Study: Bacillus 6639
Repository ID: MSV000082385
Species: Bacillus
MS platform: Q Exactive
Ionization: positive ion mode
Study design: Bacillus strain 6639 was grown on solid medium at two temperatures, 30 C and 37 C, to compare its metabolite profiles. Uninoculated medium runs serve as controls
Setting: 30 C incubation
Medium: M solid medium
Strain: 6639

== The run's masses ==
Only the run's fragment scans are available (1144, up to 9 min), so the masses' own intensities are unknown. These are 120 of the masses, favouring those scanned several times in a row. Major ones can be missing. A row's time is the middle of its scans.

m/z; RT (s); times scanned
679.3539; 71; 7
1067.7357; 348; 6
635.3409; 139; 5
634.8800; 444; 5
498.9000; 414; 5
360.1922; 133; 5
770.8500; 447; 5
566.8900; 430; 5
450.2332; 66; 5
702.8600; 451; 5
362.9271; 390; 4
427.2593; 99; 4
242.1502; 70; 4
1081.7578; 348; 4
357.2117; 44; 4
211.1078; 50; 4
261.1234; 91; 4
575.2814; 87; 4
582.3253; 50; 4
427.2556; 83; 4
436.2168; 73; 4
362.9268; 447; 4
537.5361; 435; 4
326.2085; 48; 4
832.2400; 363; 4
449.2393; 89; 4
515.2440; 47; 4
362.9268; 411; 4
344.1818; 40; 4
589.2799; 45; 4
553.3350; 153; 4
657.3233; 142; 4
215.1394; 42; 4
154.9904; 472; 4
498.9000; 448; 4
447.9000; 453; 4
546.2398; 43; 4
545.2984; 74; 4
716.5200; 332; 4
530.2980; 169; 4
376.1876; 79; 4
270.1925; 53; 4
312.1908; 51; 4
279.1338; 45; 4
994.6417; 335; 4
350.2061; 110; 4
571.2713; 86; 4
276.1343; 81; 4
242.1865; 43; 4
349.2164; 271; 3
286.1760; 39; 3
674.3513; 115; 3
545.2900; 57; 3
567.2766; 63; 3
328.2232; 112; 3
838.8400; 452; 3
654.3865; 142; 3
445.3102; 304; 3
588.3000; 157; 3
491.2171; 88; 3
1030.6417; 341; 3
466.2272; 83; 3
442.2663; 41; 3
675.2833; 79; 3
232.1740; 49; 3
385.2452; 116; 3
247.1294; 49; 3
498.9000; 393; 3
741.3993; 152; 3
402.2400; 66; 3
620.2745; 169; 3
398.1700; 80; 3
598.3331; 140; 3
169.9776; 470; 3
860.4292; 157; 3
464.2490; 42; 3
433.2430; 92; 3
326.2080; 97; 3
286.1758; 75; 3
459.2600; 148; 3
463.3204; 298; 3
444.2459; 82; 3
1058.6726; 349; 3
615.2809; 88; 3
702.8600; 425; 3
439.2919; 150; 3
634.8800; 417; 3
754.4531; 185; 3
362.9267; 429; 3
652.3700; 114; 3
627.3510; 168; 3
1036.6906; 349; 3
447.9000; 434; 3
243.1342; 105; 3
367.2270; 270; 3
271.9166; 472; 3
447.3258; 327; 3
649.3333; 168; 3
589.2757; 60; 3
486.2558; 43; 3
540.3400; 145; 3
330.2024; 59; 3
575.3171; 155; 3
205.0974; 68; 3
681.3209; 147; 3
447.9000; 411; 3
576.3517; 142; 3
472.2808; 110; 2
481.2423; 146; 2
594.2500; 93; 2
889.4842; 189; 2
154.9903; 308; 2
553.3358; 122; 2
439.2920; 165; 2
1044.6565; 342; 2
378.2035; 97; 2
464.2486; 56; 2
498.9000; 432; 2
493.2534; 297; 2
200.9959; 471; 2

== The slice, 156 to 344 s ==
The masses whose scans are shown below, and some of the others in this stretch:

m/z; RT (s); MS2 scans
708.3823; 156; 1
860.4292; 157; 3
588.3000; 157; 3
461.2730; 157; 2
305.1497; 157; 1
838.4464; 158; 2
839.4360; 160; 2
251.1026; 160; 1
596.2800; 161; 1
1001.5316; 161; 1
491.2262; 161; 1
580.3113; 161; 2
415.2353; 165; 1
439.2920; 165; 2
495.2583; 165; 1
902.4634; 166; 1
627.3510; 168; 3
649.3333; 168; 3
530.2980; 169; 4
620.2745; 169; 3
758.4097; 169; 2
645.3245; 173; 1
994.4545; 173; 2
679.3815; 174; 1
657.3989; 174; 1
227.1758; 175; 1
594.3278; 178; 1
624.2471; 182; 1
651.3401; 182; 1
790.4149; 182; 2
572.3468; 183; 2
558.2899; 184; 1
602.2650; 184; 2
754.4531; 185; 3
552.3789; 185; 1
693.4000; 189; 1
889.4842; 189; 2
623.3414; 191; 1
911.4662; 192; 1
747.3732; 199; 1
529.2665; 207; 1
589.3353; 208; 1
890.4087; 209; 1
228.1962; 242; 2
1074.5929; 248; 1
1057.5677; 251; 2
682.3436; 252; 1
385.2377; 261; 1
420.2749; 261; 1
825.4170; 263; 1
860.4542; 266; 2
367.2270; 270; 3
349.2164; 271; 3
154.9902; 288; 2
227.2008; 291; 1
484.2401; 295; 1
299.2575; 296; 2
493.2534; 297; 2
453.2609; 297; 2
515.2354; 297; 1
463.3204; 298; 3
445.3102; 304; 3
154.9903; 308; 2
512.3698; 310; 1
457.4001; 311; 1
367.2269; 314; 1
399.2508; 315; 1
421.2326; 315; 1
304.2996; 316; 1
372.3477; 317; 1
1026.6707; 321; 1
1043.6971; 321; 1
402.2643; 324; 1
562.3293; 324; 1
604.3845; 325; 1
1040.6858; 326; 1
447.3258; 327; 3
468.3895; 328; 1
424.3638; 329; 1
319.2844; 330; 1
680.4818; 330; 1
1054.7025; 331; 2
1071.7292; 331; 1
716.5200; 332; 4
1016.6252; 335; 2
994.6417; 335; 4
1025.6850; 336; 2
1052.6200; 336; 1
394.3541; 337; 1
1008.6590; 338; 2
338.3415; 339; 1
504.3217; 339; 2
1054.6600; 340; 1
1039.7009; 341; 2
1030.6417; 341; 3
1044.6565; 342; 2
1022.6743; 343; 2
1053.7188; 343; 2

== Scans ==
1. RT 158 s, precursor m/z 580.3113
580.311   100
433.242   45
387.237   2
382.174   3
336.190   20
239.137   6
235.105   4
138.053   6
Likely CC(C)C(N)C(=O)NC(C(=O)N1CCCC1C(=O)N1CCCC1C(=O)NC(Cc1ccccc1)C(=O)O)C(C)C or a close isomer (C29H43N5O6, [M+Na]+). Estimated probability 0.78.

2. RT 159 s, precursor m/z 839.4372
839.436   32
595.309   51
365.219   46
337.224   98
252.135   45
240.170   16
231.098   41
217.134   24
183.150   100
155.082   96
Small ions: 155.082 C7H11N2O2+.

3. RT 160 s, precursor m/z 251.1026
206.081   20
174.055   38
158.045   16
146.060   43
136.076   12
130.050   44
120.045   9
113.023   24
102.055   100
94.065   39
[M+H]+ of C12H14N2O4; a weak lead is methyl 4-(2-aminophenyl)-2-formamido-4-oxobutanoate, COC(=O)C(CC(=O)c1ccccc1N)NC=O or something close to it. Estimated probability 0.51. Class: Carboxylic acids and derivatives.
Structure candidates for C12H14N2O4 [M+H]+, most likely first: methyl 4-(2-aminophenyl)-2-formamido-4-oxobutanoate, COC(=O)C(CC(=O)c1ccccc1N)NC=O, p=0.34 | not listed, p=0.66

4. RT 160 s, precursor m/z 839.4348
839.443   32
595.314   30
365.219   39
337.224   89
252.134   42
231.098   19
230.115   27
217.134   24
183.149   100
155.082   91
Tentative composition C41H59N8O11+. Estimated probability 0.61.
Structure candidates for C41H58N8O11 [M+H]+, most likely first: CCC(C)C(NC(=O)C1CCCN1C(=O)CNC(=O)C1CCCN1C(=O)C(Cc1ccccc1)NC(=O)C1CCCN1)C(=O)N1CCCC1C(=O)NC(CC(=O)O)C(=O)O (in silico), p=0.13 | not listed, p=0.87

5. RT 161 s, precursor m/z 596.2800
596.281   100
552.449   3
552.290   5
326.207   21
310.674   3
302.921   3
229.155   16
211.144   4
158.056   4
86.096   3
Mass differences fit CO2 to 552.290. Small ions: 86.096 C5H12N+. Commonly read as 86.096 (leucine or isoleucine immonium), though other structures fit.

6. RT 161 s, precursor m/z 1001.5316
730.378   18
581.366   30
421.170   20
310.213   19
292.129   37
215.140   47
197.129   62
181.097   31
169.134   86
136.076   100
Ion C47H73N10O14+, likely [M+H]+ of C47H72N10O14; structure open. Estimated probability 0.86.
Structure candidates for C47H72N10O14 [M+H]+, most likely first: CC(C)CC(NC(=O)C(NC(=O)C1CCCN1C(=O)C(CCC(=O)O)NC(=O)C(CCC(N)=O)NC(=O)C(N)Cc1ccc(O)cc1)C(C)C)C(=O)NCC(=O)N1CCCC1C(=O)NC(C(=O)O)C(C)C, p=0.43 | not listed, p=0.57

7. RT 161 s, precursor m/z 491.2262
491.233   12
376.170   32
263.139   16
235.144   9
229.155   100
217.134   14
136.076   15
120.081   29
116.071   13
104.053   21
Small ions: 136.076 C8H10NO+, 120.081 C8H10N+, 116.071 C5H10NO2+. Commonly read as 136.076 (tyrosine immonium), 120.081 (phenylalanine immonium), though other structures fit.

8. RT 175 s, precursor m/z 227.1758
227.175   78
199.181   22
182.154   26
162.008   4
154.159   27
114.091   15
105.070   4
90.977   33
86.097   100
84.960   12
Ion C12H23N2O2+, likely [M+H]+ of C12H22N2O2; structure open. Estimated probability 0.75.
Structure candidates for C12H22N2O2 [M+H]+, most likely first: Cyclo(L-leucyl-leucyl), CC(C)CC1NC(=O)C(CC(C)C)NC1=O, p=0.44 | Cyclo-(Leu-Ile), CCC(C)C1N=C(O)C(CC(C)C)N=C1O, p=0.10 | cyclo(L-isoleucyl-isoleucyl), CCC(C)C1NC(=O)C(C(C)CC)NC1=O, p=0.06 | not listed, p=0.40

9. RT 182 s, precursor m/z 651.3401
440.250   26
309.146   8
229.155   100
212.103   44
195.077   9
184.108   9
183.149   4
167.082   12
Tentative composition C32H46N6NaO7+. What was isolated is the M+2 isotope of that ion. Estimated probability 0.50.

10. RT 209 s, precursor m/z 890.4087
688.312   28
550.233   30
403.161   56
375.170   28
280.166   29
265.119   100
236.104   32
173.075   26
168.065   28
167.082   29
Small ions: 167.082 C8H11N2O2+.

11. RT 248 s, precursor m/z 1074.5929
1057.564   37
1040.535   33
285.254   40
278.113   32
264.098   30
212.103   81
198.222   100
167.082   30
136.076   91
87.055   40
[M+NH4]+ of C49H76N12O14; a weak lead is Maribasin A, CC(C)CCCCCCCCCC1CC(=O)NC(CC(N)=O)C(=O)NC(Cc2ccc(O)cc2)C(=O)NC(CC(N)=O)C(=O)NC(CO)C(=O)NC(CC(N)=O)C(=O)NC(CCC(N)=O)C(=O)N2CCCC2C(=O)N1 or something close to it. Estimated probability 0.51.

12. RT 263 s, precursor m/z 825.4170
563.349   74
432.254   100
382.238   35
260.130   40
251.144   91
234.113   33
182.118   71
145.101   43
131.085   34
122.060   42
Small ions: 145.101 C11H13+, 131.085 C10H11+, 122.060 C7H8NO+.

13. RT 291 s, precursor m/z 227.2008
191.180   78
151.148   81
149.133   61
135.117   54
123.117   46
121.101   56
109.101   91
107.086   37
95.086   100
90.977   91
Ion C14H27O2+, likely [M+H]+ of C14H26O2; structure open. Estimated probability 0.94.

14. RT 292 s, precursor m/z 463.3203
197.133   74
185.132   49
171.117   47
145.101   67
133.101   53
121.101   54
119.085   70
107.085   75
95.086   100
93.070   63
Tentative composition C31H43O3+. Estimated probability 0.81.

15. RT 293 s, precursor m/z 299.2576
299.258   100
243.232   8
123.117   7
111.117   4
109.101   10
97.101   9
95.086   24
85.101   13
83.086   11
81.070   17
The ion is C18H35O3+. Estimated probability 1.00.

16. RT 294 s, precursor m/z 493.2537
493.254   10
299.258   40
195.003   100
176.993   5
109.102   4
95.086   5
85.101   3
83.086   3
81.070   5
Lipid LPG 15:0 (C21H43O9P, [M+Na]+); chains and positions are not fixed. Estimated probability 0.92.

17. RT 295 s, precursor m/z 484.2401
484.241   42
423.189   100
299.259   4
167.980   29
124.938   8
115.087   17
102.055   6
Formula candidates: C21H34N5O8+ 0.11. Small ions: 115.087 C5H11N2O+, 102.055 C4H8NO2+.

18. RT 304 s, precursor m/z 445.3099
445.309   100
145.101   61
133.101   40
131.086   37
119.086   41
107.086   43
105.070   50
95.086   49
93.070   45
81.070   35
Tentative composition C31H41O2+. Estimated probability 0.55.

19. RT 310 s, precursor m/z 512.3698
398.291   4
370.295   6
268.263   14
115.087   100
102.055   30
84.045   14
Ion C27H50N3O6+, likely [M+H]+ of C27H49N3O6; structure open. Estimated probability 0.92.
Structure candidates for C27H49N3O6 [M+H]+, most likely first: CCCCCCCCCCCCCCC(O)CC(=O)NC(CCC(=O)O)C(=O)N1CCCC1C(N)=O (in silico), p=0.06 | CCCCCCCCCCCCCCC(O)CC(=O)NC(CCC(=O)O)C(=O)NC1CCCNC1=O (in silico), p=0.04 | not listed, p=0.90

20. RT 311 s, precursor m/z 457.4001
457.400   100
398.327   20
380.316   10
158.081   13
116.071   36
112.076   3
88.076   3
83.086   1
The ion is C26H53N2O4+. Estimated probability 0.99.

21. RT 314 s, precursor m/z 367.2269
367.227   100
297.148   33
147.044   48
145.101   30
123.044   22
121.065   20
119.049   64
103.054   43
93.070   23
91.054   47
The ion is C24H31O3+. Estimated probability 0.99.

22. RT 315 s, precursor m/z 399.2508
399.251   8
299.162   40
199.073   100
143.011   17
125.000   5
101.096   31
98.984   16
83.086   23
C18H39O7P, seen as [M+H]+. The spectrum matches Tri(butoxyethyl)phosphate, P(=O)(OCCOCCCC)(OCCOCCCC)OCCOCCCC (MSI level 2).

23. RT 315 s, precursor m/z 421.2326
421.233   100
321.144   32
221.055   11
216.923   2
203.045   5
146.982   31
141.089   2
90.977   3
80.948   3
Appears at about the same time as scan 22, and together they fit one molecule, C18H39O7P, as [M+H]+ there and [M+Na]+ here. That would make the ion C18H39NaO7P+.
Structure candidates for C18H39O7P [M+Na]+, most likely first: Tri(butoxyethyl)phosphate, CCCCOCCOP(=O)(OCCOCCCC)OCCOCCCC, p=0.17 | not listed, p=0.83

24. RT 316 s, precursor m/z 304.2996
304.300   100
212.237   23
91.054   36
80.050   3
[M]+ of C21H38N: Benzododecinium, CCCCCCCCCCCC[N+](C)(C)Cc1ccccc1, or an isomer much like it. Estimated probability 0.97. Class: Benzene and substituted derivatives.

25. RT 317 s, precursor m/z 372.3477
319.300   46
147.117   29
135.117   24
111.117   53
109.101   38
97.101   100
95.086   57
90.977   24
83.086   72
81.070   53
The ion is C22H46NO3+. Estimated probability 1.00.

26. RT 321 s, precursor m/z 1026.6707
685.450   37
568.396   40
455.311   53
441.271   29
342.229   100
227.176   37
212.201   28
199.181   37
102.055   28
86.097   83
Level 3: related to the [M+H]+ ion of Surfactin A, CC(C)CCCCCCCC1CC(=O)NC(CCC(=O)O)C(=O)NC(CC(C)C)C(=O)NC(CC(C)C)C(=O)NC(C(C)C)C(=O)NC(CC(=O)O)C(=O)NC(CC(C)C)C(=O)NC(CC(C)C)C(=O)O1, with +H2O (+18.0106 Da). Ion formula C51H92N7O14+. Most simply water added: a hydrated form, or a less dehydrated ion of the same compound, position undetermined. The scaffold is a hypothesis.

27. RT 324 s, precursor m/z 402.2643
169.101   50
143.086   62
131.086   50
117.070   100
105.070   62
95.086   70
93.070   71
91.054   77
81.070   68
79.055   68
The ion is C24H36NO4+. Estimated probability 1.00.

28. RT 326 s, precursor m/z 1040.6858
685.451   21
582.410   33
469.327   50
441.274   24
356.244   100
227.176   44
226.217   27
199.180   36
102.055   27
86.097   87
The ion is C52H94N7O14+. Estimated probability 0.99. Class: Carboxylic acids and derivatives.

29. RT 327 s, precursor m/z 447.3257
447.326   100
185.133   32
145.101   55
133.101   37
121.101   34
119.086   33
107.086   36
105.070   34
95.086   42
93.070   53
Level 4: C31H43O2+.

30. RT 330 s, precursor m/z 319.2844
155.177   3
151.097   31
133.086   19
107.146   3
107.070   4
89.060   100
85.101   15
C18H38O4, [M+H]+: Triethylene Glycol Monododecyl Ether or an isomer (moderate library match). CCCCCCCCCCCCOCCOCCOCCO Chain isomers are possible.

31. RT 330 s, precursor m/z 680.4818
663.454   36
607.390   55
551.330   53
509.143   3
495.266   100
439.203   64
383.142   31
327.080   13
[M+NH4]+ of C42H63O4P: Tris(2,4-di-tert-butylphenyl)phosphate, CC(C)(C)c1ccc(OP(=O)(Oc2ccc(C(C)(C)C)cc2C(C)(C)C)Oc2ccc(C(C)(C)C)cc2C(C)(C)C)c(C(C)(C)C)c1, or an isomer much like it. Estimated probability 0.92.
Structure candidates for C42H63O4P [M+NH4]+, most likely first: Tris(2,4-di-tert-butylphenyl)phosphate, CC(C)(C)c1ccc(OP(=O)(Oc2ccc(C(C)(C)C)cc2C(C)(C)C)Oc2ccc(C(C)(C)C)cc2C(C)(C)C)c(C(C)(C)C)c1, p=0.42 | not listed, p=0.58

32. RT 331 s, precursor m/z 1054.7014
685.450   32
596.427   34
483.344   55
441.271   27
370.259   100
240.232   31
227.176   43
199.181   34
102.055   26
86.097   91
The ion is C53H96N7O14+. Estimated probability 0.95. Class: Carboxylic acids and derivatives.

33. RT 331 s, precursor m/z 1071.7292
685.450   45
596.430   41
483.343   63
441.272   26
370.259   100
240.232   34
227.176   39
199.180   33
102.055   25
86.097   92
[M+NH4]+ of C53H95N7O14; a weak lead is CCC(C)CCCCCCCCC(O)CC(=O)NC(CCC(=O)O)C(=O)NC(CC(C)C)C(=O)NC(CC(C)C)C(=O)NC(C(=O)NC(CC(=O)O)C(=O)NC(CC(C)C)C(=O)NC(CC(C)C)C(=O)O)C(C)C or something close to it. Estimated probability 0.52.
Structure candidates for C53H95N7O14 [M+NH4]+, most likely first: CCC(C)CCCCCCCCC(O)CC(=O)NC(CCC(=O)O)C(=O)NC(CC(C)C)C(=O)NC(CC(C)C)C(=O)NC(C(=O)NC(CC(=O)O)C(=O)NC(CC(C)C)C(=O)NC(CC(C)C)C(=O)O)C(C)C, p=0.20 | CC(C)CCCCCCCCCC(O)CC(=O)NC(CCC(=O)O)C(=O)NC(CC(C)C)C(=O)NC(CC(C)C)C(=O)NC(C(=O)NC(CC(=O)O)C(=O)NC(CC(C)C)C(=O)NC(CC(C)C)C(=O)O)C(C)C, p=0.10 | Gageostatin B, CCC(C)CC(C)CCCCCC(O)CC(=O)NC(CCC(=O)O)C(=O)NC(CC(C)C)C(=O)NC(CC(C)C)C(=O)NC(C(=O)NC(CC(=O)O)C(=O)NC(CC(C)C)C(=O)NC(CC(C)C)C(=O)O)C(C)C, p=0.05 | not listed, p=0.65

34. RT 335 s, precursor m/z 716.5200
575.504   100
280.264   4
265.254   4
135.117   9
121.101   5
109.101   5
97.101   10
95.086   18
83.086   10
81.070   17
Level 3: PE 34:2 | C39H74NO8P | [M+H]+.

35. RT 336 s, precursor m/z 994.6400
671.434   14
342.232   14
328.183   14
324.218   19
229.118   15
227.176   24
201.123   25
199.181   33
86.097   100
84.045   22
Level 3: related to the [M+H]+ ion of Surfactin A, CC(C)CCCCCCCC1CC(=O)NC(CCC(=O)O)C(=O)NC(CC(C)C)C(=O)NC(CC(C)C)C(=O)NC(C(C)C)C(=O)NC(CC(=O)O)C(=O)NC(CC(C)C)C(=O)NC(CC(C)C)C(=O)O1, with -CH2 (-14.0157 Da). So [M+H]+ of C50H87N7O13. Suggests one CH2 fewer (demethylated form or lower homolog).

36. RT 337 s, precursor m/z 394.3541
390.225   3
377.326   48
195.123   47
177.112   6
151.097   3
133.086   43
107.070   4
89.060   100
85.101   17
Ion C21H48NO5+, likely [M+NH4]+ of C21H44O5; structure open. Estimated probability 0.95. Class: Organooxygen compounds.
Structure candidates for C21H44O5 [M+NH4]+, most likely first: 2-[2-[2-(2-tridecoxyethoxy)ethoxy]ethoxy]ethanol, CCCCCCCCCCCCCOCCOCCOCCOCCO, p=0.13 | 2-[2-[2-(2-tridecan-7-yloxyethoxy)ethoxy]ethoxy]ethanol, CCCCCCC(CCCCCC)OCCOCCOCCOCCO, p=0.06 | CCCCCCCCCCCC(C)OCCOCCOCCOCCO (in silico), p=0.04 | not listed, p=0.77

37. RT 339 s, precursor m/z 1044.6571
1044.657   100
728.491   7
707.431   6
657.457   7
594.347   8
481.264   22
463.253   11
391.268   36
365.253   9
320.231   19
[M+Na]+, C52H91N7O13, CC(C)CCCCCCCCC1CC(=O)NC(CCC(=O)O)C(=O)NC(CC(C)C)C(=O)NC(CC(C)C)C(=O)NC(C(C)C)C(=O)NC(CC(=O)O)C(=O)NC(CC(C)C)C(=O)NC(CC(C)C)C(=O)O1, Surfactin B [level 2] Branching and double-bond position are not determined by this spectrum.

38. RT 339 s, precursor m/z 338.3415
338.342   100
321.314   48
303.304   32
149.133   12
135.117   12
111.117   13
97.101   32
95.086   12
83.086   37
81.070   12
The ion is C22H44NO+. Estimated probability 1.00. Class: Fatty Acyls.

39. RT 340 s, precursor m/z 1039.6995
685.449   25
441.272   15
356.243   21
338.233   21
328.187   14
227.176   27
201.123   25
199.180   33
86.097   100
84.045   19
Comes out with scan 37, and the two masses fit one molecule, C52H91N7O13, as [M+Na]+ there and [M+NH4]+ here. [M+NH4]+ of C52H91N7O13: Surfactin B, CC(C)CCCCCCCCC1CC(=O)NC(CCC(=O)O)C(=O)NC(CC(C)C)C(=O)NC(CC(C)C)C(=O)NC(C(C)C)C(=O)NC(CC(=O)O)C(=O)NC(CC(C)C)C(=O)NC(CC(C)C)C(=O)O1, or an isomer much like it. Estimated probability 0.98.
Structure candidates for C52H91N7O13 [M+NH4]+, most likely first: Surfactin B, CC(C)CCCCCCCCC1CC(=O)NC(CCC(=O)O)C(=O)NC(CC(C)C)C(=O)NC(CC(C)C)C(=O)NC(C(C)C)C(=O)NC(CC(=O)O)C(=O)NC(CC(C)C)C(=O)NC(CC(C)C)C(=O)O1, p=0.17 | Surfactin, CCCCCCCCCCCC1CC(=O)NC(CCC(=O)O)C(=O)NC(CC(C)C)C(=O)NC(CC(C)C)C(=O)NC(C(C)C)C(=O)NC(CC(=O)O)C(=O)NC(CC(C)C)C(=O)NC(CC(C)C)C(=O)O1, p=0.09 | CCC(C)C1NC(=O)C(CC(C)C)NC(=O)C(CC(=O)O)NC(=O)C(C(C)C)NC(=O)C(CC(C)C)NC(=O)C(CC(C)C)NC(=O)C(CCC(=O)O)NC(=O)CC(CCCCCCCCC(C)C)OC1=O, p=0.06 | CCC(C)CCCCCCCC1CC(=O)NC(CCC(=O)O)C(=O)NC(CC(C)C)C(=O)NC(CC(C)C)C(=O)NC(C(C)C)C(=O)NC(CC(=O)O)C(=O)NC(CC(C)C)C(=O)NC(CC(C)C)C(=O)O1, p=0.04 | not listed, p=0.64

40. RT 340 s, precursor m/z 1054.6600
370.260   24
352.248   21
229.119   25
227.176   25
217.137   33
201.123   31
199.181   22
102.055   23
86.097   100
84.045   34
Small ions: 102.055 C4H8NO2+, 86.097 C5H12N+, 84.045 C4H6NO+. Commonly read as 86.097 (leucine or isoleucine immonium), 84.045 (glutamate or glutamine fragment), though other structures fit.

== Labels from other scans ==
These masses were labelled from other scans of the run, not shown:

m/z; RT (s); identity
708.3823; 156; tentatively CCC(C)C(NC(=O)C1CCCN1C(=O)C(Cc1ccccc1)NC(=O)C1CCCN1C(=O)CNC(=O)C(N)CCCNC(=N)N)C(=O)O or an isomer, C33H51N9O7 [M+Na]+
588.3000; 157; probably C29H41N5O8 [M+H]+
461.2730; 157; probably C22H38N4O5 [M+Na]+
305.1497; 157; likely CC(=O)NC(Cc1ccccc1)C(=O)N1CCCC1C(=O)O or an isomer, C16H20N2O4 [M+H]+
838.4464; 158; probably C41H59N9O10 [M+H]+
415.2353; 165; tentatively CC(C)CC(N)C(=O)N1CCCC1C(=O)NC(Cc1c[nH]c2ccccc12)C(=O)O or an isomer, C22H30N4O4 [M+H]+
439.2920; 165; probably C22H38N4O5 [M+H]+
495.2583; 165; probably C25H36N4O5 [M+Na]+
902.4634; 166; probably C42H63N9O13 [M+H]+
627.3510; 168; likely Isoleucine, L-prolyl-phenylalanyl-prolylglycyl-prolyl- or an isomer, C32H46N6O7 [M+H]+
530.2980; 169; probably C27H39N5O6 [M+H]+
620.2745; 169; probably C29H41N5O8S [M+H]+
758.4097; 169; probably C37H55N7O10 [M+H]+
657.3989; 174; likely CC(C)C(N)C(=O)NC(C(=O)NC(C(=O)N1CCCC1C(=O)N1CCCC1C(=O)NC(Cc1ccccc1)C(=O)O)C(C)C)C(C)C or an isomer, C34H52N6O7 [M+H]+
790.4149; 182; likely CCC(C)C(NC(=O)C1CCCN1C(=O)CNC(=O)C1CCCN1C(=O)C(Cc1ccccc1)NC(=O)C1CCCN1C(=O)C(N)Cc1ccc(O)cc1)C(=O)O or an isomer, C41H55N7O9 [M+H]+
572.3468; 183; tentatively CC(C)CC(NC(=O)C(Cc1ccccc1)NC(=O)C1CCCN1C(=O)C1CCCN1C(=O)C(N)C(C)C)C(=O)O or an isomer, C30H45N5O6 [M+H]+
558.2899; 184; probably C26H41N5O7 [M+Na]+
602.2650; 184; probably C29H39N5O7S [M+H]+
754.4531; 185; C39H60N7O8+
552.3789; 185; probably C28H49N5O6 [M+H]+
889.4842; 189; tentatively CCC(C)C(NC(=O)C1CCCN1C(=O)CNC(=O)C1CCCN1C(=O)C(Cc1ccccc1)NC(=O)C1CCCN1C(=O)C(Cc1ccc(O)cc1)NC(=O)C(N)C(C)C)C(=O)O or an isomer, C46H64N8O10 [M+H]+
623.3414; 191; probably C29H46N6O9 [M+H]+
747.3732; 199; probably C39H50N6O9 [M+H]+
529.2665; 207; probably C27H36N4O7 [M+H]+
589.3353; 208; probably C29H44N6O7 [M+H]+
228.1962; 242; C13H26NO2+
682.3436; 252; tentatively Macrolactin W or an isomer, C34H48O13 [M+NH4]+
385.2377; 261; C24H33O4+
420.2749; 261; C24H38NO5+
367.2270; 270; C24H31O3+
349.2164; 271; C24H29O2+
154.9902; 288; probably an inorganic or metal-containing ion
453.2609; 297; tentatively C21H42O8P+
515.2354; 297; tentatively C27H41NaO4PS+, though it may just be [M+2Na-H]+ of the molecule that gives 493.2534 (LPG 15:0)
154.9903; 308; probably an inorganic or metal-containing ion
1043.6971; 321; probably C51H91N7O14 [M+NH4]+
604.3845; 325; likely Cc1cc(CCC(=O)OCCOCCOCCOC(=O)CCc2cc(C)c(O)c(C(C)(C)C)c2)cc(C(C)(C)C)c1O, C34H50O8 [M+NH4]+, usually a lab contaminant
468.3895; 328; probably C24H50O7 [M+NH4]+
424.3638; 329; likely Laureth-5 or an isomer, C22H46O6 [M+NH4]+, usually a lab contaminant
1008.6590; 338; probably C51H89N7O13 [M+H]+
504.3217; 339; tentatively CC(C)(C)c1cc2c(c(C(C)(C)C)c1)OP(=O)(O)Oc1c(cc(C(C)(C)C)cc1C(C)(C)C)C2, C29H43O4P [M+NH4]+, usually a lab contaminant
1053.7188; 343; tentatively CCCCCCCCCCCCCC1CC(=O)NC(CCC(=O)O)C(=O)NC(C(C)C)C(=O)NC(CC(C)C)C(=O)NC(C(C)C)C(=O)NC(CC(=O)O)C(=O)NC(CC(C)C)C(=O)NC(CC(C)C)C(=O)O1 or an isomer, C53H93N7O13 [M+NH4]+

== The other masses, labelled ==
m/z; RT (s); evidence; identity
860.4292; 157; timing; probably [M+Na]+ of the molecule that gives 838.4464 (C41H59N9O10)
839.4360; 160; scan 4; tentatively C41H59N8O11+
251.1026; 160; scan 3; tentatively methyl 4-(2-aminophenyl)-2-formamido-4-oxobutanoate or an isomer, C12H14N2O4 [M+H]+
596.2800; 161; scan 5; no label
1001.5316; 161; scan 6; probably C47H72N10O14 [M+H]+
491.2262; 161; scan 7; no label
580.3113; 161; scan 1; likely CC(C)C(N)C(=O)NC(C(=O)N1CCCC1C(=O)N1CCCC1C(=O)NC(Cc1ccccc1)C(=O)O)C(C)C or an isomer, C29H43N5O6 [M+Na]+
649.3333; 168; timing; probably [M+Na]+ of the molecule that gives 627.3510 (C32H46N6O7)
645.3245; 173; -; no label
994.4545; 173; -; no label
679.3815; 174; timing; probably [M+Na]+ of the molecule that gives 657.3989 (C34H52N6O7)
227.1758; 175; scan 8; probably C12H22N2O2 [M+H]+
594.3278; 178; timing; probably [M+Na]+ of the molecule that gives 572.3468 (C30H45N5O6)
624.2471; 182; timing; probably [M+Na]+ of the molecule that gives 602.2650 (C29H39N5O7S)
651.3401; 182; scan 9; perhaps an isotope peak of C32H46N6NaO7+
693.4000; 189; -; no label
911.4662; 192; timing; probably [M+Na]+ of the molecule that gives 889.4842 (C46H64N8O10)
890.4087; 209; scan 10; no label
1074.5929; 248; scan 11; tentatively Maribasin A or an isomer, C49H76N12O14 [M+NH4]+
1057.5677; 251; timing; probably [M+H]+ of the molecule that gives 1074.5929 (tentatively Maribasin A or an isomer)
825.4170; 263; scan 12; no label
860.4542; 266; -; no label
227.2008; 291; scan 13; probably C14H26O2 [M+H]+
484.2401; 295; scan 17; no label
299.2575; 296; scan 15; C18H35O3+
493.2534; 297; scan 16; LPG 15:0, C21H43O9P [M+Na]+
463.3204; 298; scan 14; tentatively C31H43O3+
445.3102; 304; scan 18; tentatively C31H41O2+
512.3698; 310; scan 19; probably C27H49N3O6 [M+H]+
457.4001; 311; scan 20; C26H53N2O4+
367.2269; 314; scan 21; C24H31O3+
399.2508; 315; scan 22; putatively Tri(butoxyethyl)phosphate, C18H39O7P [M+H]+, usually a lab contaminant
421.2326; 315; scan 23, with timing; probably [M+Na]+ of the molecule that gives 399.2508 (putatively Tri(butoxyethyl)phosphate), usually a lab contaminant
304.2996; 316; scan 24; Benzododecinium or an isomer, C21H38N [M]+, usually a lab contaminant
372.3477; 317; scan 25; C22H46NO3+
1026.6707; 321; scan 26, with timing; probably [M+H]+ of the molecule that gives 1043.6971 (C51H91N7O14)
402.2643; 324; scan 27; C24H36NO4+
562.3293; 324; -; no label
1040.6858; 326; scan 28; C52H94N7O14+
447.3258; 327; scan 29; C31H43O2+
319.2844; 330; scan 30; tentatively Triethylene Glycol Monododecyl Ether or an isomer, C18H38O4 [M+H]+, usually a lab contaminant
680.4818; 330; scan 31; Tris(2,4-di-tert-butylphenyl)phosphate or an isomer, C42H63O4P [M+NH4]+, usually a lab contaminant
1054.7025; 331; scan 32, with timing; probably [M+H]+ of the molecule that gives 1071.7292 (C53H95N7O14)
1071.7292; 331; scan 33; tentatively CCC(C)CCCCCCCCC(O)CC(=O)NC(CCC(=O)O)C(=O)NC(CC(C)C)C(=O)NC(CC(C)C)C(=O)NC(C(=O)NC(CC(=O)O)C(=O)NC(CC(C)C)C(=O)NC(CC(C)C)C(=O)O)C(C)C or an isomer, C53H95N7O14 [M+NH4]+
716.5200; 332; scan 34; PE 34:2, C39H74NO8P [M+H]+
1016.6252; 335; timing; probably [M+Na]+ of the molecule that gives 994.6417 (C50H87N7O13)
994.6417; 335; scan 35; probably C50H87N7O13 [M+H]+
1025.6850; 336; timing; probably [M+NH4]+ of the molecule that gives 1008.6590 (C51H89N7O13)
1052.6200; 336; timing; probably [M+2Na-H]+ of the molecule that gives 1008.6590 (C51H89N7O13)
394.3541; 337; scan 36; probably C21H44O5 [M+NH4]+
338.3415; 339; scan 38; C22H44NO+
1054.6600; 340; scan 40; no label
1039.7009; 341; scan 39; Surfactin B or an isomer, C52H91N7O13 [M+NH4]+
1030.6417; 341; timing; probably [M+Na]+ of the molecule that gives 1008.6590 (C51H89N7O13)
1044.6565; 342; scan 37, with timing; probably [M+Na]+ of the molecule that gives 1039.7009 (Surfactin B or an isomer)
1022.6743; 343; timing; probably [M+H]+ of the molecule that gives 1039.7009 (Surfactin B or an isomer)

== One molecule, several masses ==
- At 158 s, 2 masses probably come from one molecule, C41H59N9O10: 838.4464 [M+H]+ and 860.4292 [M+Na]+.
- At 168 s, 2 masses probably come from one molecule, likely Isoleucine, L-prolyl-phenylalanyl-prolylglycyl-prolyl- or an isomer (C32H46N6O7): 627.3510 [M+H]+ and 649.3333 [M+Na]+.
- At 174 s, 2 masses probably come from one molecule, likely CC(C)C(N)C(=O)NC(C(=O)NC(C(=O)N1CCCC1C(=O)N1CCCC1C(=O)NC(Cc1ccccc1)C(=O)O)C(C)C)C(C)C or an isomer (C34H52N6O7): 657.3989 [M+H]+ and 679.3815 [M+Na]+.
- At 183 s, 2 masses probably come from one molecule, tentatively CC(C)CC(NC(=O)C(Cc1ccccc1)NC(=O)C1CCCN1C(=O)C1CCCN1C(=O)C(N)C(C)C)C(=O)O or an isomer (C30H45N5O6): 572.3468 [M+H]+ and 594.3278 [M+Na]+.
- At 184 s, 2 masses probably come from one molecule, C29H39N5O7S: 602.2650 [M+H]+ and 624.2471 [M+Na]+.
- At 189 s, 2 masses probably come from one molecule, tentatively CCC(C)C(NC(=O)C1CCCN1C(=O)CNC(=O)C1CCCN1C(=O)C(Cc1ccccc1)NC(=O)C1CCCN1C(=O)C(Cc1ccc(O)cc1)NC(=O)C(N)C(C)C)C(=O)O or an isomer (C46H64N8O10): 889.4842 [M+H]+ and 911.4662 [M+Na]+.
- At 248 s, 2 masses probably come from one molecule, tentatively Maribasin A or an isomer (C49H76N12O14): 1074.5929 [M+NH4]+ and 1057.5677 [M+H]+.
- At 315 s, 2 masses probably come from one molecule, putatively Tri(butoxyethyl)phosphate (C18H39O7P), usually a lab contaminant: 399.2508 [M+H]+ and 421.2326 [M+Na]+.
- At 321 s, 2 masses probably come from one molecule, C51H91N7O14: 1043.6971 [M+NH4]+ and 1026.6707 [M+H]+.
- At 331 s, 2 masses probably come from one molecule, tentatively CCC(C)CCCCCCCCC(O)CC(=O)NC(CCC(=O)O)C(=O)NC(CC(C)C)C(=O)NC(CC(C)C)C(=O)NC(C(=O)NC(CC(=O)O)C(=O)NC(CC(C)C)C(=O)NC(CC(C)C)C(=O)O)C(C)C or an isomer (C53H95N7O14): 1071.7292 [M+NH4]+ and 1054.7025 [M+H]+.
- At 335 s, 2 masses probably come from one molecule, C50H87N7O13: 994.6417 [M+H]+ and 1016.6252 [M+Na]+.
- At 338 s, 4 masses probably come from one molecule, C51H89N7O13: 1008.6590 [M+H]+, 1030.6417 [M+Na]+, 1025.6850 [M+NH4]+ and 1052.6200 [M+2Na-H]+.
- At 341 s, 3 masses probably come from one molecule, Surfactin B or an isomer (C52H91N7O13): 1039.7009 [M+NH4]+, 1022.6743 [M+H]+ and 1044.6565 [M+Na]+.